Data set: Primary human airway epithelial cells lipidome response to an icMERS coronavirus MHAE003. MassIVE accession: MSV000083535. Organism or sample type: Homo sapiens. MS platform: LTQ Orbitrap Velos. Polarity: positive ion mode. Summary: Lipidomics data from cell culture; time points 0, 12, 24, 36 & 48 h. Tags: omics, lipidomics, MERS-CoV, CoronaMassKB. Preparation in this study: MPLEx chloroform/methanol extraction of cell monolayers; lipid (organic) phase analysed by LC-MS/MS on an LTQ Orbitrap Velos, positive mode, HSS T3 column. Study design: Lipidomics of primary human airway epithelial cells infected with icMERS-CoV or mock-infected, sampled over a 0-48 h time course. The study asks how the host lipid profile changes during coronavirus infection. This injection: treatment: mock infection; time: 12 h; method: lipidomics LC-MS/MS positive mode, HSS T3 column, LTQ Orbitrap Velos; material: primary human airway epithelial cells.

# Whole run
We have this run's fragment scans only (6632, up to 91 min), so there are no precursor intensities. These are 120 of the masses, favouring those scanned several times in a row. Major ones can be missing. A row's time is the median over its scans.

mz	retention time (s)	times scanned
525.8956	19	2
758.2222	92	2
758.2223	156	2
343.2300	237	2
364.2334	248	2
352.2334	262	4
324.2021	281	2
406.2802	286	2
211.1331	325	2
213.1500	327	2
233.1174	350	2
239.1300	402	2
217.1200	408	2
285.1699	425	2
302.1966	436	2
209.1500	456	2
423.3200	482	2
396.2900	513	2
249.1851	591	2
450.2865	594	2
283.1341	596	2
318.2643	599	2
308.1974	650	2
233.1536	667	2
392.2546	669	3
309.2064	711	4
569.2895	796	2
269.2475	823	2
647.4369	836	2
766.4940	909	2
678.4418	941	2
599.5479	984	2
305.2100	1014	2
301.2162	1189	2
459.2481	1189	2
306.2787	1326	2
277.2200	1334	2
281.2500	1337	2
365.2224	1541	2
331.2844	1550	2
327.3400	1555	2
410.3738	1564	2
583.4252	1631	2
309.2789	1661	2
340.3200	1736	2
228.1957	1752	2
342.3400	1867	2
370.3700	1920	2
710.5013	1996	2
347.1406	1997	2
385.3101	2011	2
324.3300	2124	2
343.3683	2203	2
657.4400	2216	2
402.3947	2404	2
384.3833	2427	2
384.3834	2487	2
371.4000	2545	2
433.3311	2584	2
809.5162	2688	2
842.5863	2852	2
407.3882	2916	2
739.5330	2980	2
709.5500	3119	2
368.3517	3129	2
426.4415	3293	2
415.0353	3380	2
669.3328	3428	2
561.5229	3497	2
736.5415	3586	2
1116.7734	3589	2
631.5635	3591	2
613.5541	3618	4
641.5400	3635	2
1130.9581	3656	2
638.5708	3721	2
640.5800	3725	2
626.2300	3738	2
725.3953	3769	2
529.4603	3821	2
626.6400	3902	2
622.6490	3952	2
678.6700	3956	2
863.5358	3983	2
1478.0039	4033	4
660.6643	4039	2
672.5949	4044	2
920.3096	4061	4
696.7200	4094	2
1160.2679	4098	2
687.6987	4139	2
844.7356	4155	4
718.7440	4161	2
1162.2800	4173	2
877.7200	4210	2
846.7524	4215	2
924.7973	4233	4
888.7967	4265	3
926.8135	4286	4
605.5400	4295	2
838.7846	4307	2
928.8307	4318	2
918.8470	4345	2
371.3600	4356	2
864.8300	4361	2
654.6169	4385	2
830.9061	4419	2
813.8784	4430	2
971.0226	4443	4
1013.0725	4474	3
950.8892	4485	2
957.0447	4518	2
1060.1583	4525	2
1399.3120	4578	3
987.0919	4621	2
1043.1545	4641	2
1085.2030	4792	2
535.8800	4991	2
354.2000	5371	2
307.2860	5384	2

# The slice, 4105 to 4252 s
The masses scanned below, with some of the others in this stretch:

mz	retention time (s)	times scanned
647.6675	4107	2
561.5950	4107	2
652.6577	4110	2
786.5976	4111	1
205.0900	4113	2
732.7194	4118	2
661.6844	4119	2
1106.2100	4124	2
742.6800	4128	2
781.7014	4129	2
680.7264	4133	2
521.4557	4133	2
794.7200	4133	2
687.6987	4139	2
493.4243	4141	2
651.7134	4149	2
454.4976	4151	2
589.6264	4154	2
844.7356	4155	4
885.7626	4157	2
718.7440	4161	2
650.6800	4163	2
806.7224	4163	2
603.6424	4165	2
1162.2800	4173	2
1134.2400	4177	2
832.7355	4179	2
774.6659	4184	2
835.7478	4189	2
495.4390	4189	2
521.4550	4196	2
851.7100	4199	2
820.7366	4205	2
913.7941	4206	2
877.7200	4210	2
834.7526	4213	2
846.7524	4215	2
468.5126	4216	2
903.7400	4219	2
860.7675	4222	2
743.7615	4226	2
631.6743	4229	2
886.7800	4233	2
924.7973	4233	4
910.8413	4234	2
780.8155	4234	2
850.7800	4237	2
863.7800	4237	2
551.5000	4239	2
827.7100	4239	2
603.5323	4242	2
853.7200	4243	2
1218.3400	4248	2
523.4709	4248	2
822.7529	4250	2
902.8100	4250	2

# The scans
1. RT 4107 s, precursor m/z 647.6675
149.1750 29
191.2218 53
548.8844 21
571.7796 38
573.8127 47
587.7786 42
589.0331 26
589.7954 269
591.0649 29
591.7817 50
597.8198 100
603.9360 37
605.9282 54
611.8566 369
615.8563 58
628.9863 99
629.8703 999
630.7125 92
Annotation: Ion formula probably C44H87O2+. A better scan would help confirm this.

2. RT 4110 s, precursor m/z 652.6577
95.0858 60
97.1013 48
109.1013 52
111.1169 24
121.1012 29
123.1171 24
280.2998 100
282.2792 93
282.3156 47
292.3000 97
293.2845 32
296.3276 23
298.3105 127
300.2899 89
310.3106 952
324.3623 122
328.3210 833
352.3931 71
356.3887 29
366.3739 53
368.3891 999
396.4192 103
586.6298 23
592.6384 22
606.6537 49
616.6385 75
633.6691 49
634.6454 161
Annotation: Likely the lipid Cer 42:0;O2 (C42H85NO3, [M+H]+).
Peak assignments: 634.6454 C42H84NO2+ loss of H2O | 616.6385 C42H82NO+ loss of 2 H2O | 606.6537 C41H84NO+ loss of CH2O2 | 396.4192 C26H54NO+ | 368.3891 C24H50NO+ | 366.3739 C24H48NO+ | 352.3931 C24H50N+ | 328.3210 C20H42NO2+ | 324.3623 C22H46N+ | 310.3106 C20H40NO+ | 300.2899 C18H38NO2+ | 298.3105 C19H40NO+ | 292.3000 C20H38N+ | 282.3156 C19H40N+ | 282.2792 C18H36NO+ | 280.2998 C19H38N+ | 109.1013 C8H13+ | 97.1013 C7H13+ | 95.0858 C7H11+

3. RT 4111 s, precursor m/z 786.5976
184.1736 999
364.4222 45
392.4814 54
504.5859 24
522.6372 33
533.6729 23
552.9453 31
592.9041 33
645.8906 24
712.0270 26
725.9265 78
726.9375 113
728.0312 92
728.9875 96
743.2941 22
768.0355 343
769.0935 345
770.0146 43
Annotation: Ion formula probably C44H85NO8P+. A better scan would help confirm this. Much of the strong signal is not assigned to this ion.

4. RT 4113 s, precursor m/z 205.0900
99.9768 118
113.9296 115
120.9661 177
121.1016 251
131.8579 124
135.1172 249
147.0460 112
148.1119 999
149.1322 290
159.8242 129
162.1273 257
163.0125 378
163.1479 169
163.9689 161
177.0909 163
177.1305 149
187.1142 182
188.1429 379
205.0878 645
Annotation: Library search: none. No confident formula.

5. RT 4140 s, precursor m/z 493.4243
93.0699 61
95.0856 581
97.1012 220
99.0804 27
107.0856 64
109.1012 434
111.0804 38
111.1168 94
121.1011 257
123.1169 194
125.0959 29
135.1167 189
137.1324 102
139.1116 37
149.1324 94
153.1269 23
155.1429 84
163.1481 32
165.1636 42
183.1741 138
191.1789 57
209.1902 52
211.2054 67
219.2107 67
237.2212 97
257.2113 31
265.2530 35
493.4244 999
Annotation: C31H57O4+; most likely C31H58O5 as [M+H-H2O]+. No structure assigned.
Peak assignments: 493.4244 C31H57O4+ (precursor) | 265.2530 C18H33O+ | 257.2113 C15H29O3+ | 237.2212 C16H29O+ | 219.2107 C16H27+ | 211.2054 C14H27O+ | 209.1902 C14H25O+ | 191.1789 C14H23+ | 183.1741 C12H23O+ | 165.1636 C12H21+ | 163.1481 C12H19+ | 155.1429 C10H19O+ | 149.1324 C11H17+ | 139.1116 C9H15O+ | 137.1324 C10H17+ | 135.1167 C10H15+ | 125.0959 C8H13O+ | 123.1169 C9H15+ | 121.1011 C9H13+ | 111.1168 C8H15+ | 111.0804 C7H11O+ | 109.1012 C8H13+ | 107.0856 C8H11+ | 99.0804 C6H11O+ | 97.1012 C7H13+ | 95.0856 C7H11+ | 93.0699 C7H9+

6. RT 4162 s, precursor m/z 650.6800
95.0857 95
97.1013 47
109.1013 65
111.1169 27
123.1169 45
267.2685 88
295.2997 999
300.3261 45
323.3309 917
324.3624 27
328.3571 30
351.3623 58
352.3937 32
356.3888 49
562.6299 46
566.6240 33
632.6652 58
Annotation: Ion formula probably C43H88NO2+.
Peak assignments: 562.6299 C39H80N+ loss of C4H8O2 | 356.3888 C23H50NO+ | 351.3623 C24H47O+ | 323.3309 C22H43O+ | 300.3261 C19H42NO+ | 295.2997 C20H39O+ | 267.2685 C18H35O+ | 123.1169 C9H15+ | 109.1013 C8H13+ | 97.1013 C7H13+ | 95.0857 C7H11+

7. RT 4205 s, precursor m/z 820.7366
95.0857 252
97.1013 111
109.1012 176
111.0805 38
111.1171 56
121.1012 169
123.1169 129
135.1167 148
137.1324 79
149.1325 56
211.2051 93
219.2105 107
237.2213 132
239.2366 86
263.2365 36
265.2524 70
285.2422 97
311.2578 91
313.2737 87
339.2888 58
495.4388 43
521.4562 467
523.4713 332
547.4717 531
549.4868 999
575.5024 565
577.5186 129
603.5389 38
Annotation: Lipid: TG 48:2 (C51H94O6, [M+NH4]+).
Peak assignments: 577.5186 C37H69O4+ | 575.5024 C37H67O4+ | 549.4868 C35H65O4+ | 547.4717 C35H63O4+ | 523.4713 C33H63O4+ | 521.4562 C33H61O4+ | 495.4388 C31H59O4+ | 339.2888 C21H39O3+ | 313.2737 C19H37O3+ | 311.2578 C19H35O3+ | 285.2422 C17H33O3+ | 265.2524 C18H33O+ | 239.2366 C16H31O+ | 237.2213 C16H29O+ | 219.2105 C16H27+ | 211.2051 C14H27O+ | 149.1325 C11H17+ | 137.1324 C10H17+ | 135.1167 C10H15+ | 123.1169 C9H15+ | 121.1012 C9H13+ | 111.1171 C8H15+ | 109.1012 C8H13+ | 97.1013 C7H13+ | 95.0857 C7H11+

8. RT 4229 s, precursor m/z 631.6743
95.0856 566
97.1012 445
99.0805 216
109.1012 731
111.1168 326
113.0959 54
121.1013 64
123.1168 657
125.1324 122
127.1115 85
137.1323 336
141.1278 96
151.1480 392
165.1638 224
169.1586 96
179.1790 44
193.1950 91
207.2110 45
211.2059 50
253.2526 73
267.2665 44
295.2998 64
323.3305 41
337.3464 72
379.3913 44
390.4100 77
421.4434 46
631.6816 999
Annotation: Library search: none. Tentative formulas, best first: C44H87O+, score 0.50. If right, neutral C44H86O, [M+H]+. Under C44H87O+: assigned ions: 421.4434 C29H57O+, 379.3913 C26H51O+, 337.3464 C23H45O+, 323.3305 C22H43O+, 295.2998 C20H39O+, 267.2665 C18H35O+, 253.2526 C17H33O+, 211.2059 C14H27O+, 207.2110 C15H27+, 193.1950 C14H25+, 179.1790 C13H23+, 169.1586 C11H21O+, 165.1638 C12H21+, 151.1480 C11H19+, 141.1278 C9H17O+, 137.1323 C10H17+, 127.1115 C8H15O+, 125.1324 C9H17+, 123.1168 C9H15+, 121.1013 C9H13+, 113.0959 C7H13O+, 111.1168 C8H15+, 109.1012 C8H13+, 99.0805 C6H11O+, 97.1012 C7H13+, 95.0856 C7H11+.

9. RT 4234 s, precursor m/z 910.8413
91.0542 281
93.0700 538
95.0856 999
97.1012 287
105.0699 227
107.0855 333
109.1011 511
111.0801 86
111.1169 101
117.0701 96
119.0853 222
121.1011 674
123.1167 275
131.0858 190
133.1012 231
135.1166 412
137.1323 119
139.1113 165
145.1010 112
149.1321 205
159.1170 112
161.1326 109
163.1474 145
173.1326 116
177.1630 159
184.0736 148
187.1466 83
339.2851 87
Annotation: Ion formula probably C56H112NO7+. Another ion of the same compound would help confirm this.
Peak assignments: 177.1630 C13H21+ | 173.1326 C13H17+ | 163.1474 C12H19+ | 161.1326 C12H17+ | 159.1170 C12H15+ | 149.1321 C11H17+ | 145.1010 C11H13+ | 139.1113 C9H15O+ | 137.1323 C10H17+ | 135.1166 C10H15+ | 133.1012 C10H13+ | 131.0858 C10H11+ | 123.1167 C9H15+ | 121.1011 C9H13+ | 119.0853 C9H11+ | 117.0701 C9H9+ | 111.1169 C8H15+ | 111.0801 C7H11O+ | 109.1011 C8H13+ | 107.0855 C8H11+ | 105.0699 C8H9+ | 97.1012 C7H13+ | 95.0856 C7H11+ | 93.0700 C7H9+ | 91.0542 C7H7+

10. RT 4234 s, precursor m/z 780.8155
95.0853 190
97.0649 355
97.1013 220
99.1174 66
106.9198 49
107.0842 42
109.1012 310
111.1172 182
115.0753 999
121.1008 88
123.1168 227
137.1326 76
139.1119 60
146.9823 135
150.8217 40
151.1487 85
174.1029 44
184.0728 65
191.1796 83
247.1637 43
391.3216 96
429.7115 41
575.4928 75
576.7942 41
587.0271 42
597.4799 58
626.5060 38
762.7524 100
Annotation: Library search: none. No confident formula. Fragments with one fitting formula: 151.1487 C11H19+, 137.1326 C10H17+, 123.1168 C9H15+, 121.1008 C9H13+, 111.1172 C8H15+, 109.1012 C8H13+, 99.1174 C7H15+, 97.1013 C7H13+, 95.0853 C7H11+.

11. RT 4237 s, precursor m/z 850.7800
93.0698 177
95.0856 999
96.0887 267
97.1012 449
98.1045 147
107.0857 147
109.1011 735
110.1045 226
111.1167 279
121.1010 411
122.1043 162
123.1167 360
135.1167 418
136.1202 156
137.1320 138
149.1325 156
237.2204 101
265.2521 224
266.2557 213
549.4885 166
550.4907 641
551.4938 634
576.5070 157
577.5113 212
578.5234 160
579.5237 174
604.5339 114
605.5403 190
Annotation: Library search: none. No confident formula. Fragments with one fitting formula: 149.1325 C11H17+, 137.1320 C10H17+, 135.1167 C10H15+, 123.1167 C9H15+, 121.1010 C9H13+, 111.1167 C8H15+, 109.1011 C8H13+, 107.0857 C8H11+, 97.1012 C7H13+, 95.0856 C7H11+, 93.0698 C7H9+.

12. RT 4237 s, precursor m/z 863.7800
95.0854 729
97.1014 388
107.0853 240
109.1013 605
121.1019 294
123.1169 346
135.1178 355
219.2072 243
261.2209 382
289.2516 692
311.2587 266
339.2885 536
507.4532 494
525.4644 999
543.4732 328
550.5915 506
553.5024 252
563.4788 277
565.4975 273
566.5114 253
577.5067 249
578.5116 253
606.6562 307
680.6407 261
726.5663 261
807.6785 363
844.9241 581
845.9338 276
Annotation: Ion formula probably C53H103N2O6+. Another ion of the same compound would help confirm this.
Peak assignments: 606.6562 C41H84NO+ | 578.5116 C36H68NO4+ | 577.5067 C36H67NO4+• | 566.5114 C35H68NO4+ | 565.4975 C34H65N2O4+ | 563.4788 C34H63N2O4+ | 550.5915 C37H76NO+ | 543.4732 C31H63N2O5+ | 525.4644 C31H61N2O4+ | 507.4532 C31H59N2O3+ | 339.2885 C21H39O3+ | 311.2587 C19H35O3+ | 289.2516 C20H33O+ | 261.2209 C18H29O+ | 219.2072 C11H27N2O2+ | 135.1178 C10H15+ | 123.1169 C9H15+ | 121.1019 C9H13+ | 109.1013 C8H13+ | 107.0853 C8H11+ | 97.1014 C7H13+ | 95.0854 C7H11+

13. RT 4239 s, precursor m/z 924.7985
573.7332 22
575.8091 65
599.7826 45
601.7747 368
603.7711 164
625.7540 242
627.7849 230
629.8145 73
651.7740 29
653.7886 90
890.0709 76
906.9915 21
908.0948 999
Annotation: Ion formula probably C59H106NO6+.

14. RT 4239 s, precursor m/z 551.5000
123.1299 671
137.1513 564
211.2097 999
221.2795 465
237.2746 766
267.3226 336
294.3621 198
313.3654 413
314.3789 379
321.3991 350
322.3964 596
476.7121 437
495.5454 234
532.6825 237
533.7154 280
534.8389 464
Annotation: Ion formula probably C35H67O4+. A better scan would help confirm this.

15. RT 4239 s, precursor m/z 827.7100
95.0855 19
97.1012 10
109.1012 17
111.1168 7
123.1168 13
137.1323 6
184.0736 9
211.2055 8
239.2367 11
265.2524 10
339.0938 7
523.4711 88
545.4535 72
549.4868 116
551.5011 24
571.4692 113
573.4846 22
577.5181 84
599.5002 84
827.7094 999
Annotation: C51H96NaO6+; most likely C51H96O6 as [M+Na]+. No structure assigned.
Peak assignments: 827.7094 C51H96NaO6+ (precursor) | 599.5002 C37H68NaO4+ | 571.4692 C35H64NaO4+ | 265.2524 C18H33O+ | 239.2367 C16H31O+ | 211.2055 C14H27O+ | 137.1323 C10H17+ | 123.1168 C9H15+ | 111.1168 C8H15+ | 109.1012 C8H13+ | 97.1012 C7H13+ | 95.0855 C7H11+

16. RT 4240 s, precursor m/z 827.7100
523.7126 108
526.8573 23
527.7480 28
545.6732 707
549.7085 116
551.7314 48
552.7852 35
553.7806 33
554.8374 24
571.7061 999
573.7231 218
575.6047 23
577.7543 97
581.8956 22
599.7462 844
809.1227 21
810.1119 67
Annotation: Composition C51H96NaO6+; not identified further. A better scan would help confirm this.

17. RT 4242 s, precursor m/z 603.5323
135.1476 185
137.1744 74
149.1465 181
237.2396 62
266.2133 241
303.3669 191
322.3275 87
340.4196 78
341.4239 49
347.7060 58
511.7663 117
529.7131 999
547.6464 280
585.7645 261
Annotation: Composition C39H71O4+; not identified further. A better scan would help confirm this.

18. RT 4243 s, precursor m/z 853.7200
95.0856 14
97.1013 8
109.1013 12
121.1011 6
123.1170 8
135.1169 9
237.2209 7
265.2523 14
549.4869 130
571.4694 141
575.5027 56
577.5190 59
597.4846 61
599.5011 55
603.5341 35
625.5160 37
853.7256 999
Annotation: Ion formula probably C53H98NaO6+.
Peak assignments: 853.7256 C53H98NaO6+ (precursor) | 625.5160 C39H70NaO4+ | 597.4846 C37H66NaO4+ | 265.2523 C18H33O+ | 237.2209 C16H29O+ | 135.1169 C10H15+ | 123.1170 C9H15+ | 121.1011 C9H13+ | 109.1013 C8H13+ | 97.1013 C7H13+ | 95.0856 C7H11+

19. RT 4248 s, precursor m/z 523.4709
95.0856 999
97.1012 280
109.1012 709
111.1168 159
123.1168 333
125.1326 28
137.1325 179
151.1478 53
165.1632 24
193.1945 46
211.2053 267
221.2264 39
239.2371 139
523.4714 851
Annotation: Ion formula probably C33H63O4+.
Peak assignments: 523.4714 C33H63O4+ (precursor) | 239.2371 C16H31O+ | 211.2053 C14H27O+ | 193.1945 C14H25+ | 151.1478 C11H19+ | 137.1325 C10H17+ | 123.1168 C9H15+ | 111.1168 C8H15+ | 109.1012 C8H13+ | 97.1012 C7H13+ | 95.0856 C7H11+

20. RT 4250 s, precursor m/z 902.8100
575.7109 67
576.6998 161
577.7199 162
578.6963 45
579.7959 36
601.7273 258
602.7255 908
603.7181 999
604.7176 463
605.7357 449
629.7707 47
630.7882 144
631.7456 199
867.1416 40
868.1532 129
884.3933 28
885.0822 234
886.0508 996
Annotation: Ion formula probably C57H108NO6+. A better scan would help confirm this.

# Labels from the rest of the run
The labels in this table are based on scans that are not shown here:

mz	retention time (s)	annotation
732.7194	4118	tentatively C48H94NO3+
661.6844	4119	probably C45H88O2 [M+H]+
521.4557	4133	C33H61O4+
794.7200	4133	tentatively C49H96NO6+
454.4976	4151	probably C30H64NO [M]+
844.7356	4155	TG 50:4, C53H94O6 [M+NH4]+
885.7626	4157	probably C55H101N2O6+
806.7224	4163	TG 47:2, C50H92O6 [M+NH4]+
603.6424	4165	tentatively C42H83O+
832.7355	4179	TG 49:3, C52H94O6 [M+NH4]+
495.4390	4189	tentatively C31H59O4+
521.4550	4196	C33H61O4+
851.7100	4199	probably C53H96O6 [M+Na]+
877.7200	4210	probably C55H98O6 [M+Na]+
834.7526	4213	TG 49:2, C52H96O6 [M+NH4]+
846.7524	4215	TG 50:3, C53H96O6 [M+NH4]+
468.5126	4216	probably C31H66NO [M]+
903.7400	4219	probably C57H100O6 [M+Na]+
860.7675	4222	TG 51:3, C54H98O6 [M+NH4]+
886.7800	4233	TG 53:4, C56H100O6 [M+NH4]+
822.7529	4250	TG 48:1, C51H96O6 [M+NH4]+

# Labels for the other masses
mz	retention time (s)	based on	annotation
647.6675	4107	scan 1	tentatively C44H87O2+
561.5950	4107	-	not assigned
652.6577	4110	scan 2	likely Cer 42:0;O2, C42H85NO3 [M+H]+
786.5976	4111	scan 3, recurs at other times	tentatively C44H85NO8P+ (the spectrum may be mixed) (perhaps background, or a peak's tail)
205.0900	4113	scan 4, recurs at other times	not assigned (perhaps background, or a peak's tail)
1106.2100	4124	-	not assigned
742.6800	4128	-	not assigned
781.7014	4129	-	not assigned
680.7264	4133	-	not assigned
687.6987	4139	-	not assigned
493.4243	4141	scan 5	probably C31H58O5 [M+H-H2O]+
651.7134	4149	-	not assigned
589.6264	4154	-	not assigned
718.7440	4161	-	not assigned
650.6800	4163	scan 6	tentatively C43H88NO2+
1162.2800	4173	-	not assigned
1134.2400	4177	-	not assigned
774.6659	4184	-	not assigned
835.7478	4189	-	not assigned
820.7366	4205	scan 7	TG 48:2, C51H94O6 [M+NH4]+
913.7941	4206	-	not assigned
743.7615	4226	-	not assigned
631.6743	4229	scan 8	not assigned
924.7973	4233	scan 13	tentatively C59H106NO6+
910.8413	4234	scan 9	tentatively C56H112NO7+
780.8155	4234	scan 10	not assigned
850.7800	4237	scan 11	not assigned
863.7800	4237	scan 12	tentatively C53H103N2O6+
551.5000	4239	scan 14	tentatively C35H67O4+
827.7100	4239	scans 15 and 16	probably C51H96O6 [M+Na]+
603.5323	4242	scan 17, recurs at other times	probably C39H71O4+ (perhaps background, or a peak's tail)
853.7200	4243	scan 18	tentatively C53H98NaO6+
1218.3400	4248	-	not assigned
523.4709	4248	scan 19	tentatively C33H63O4+
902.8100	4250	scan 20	tentatively C57H108NO6+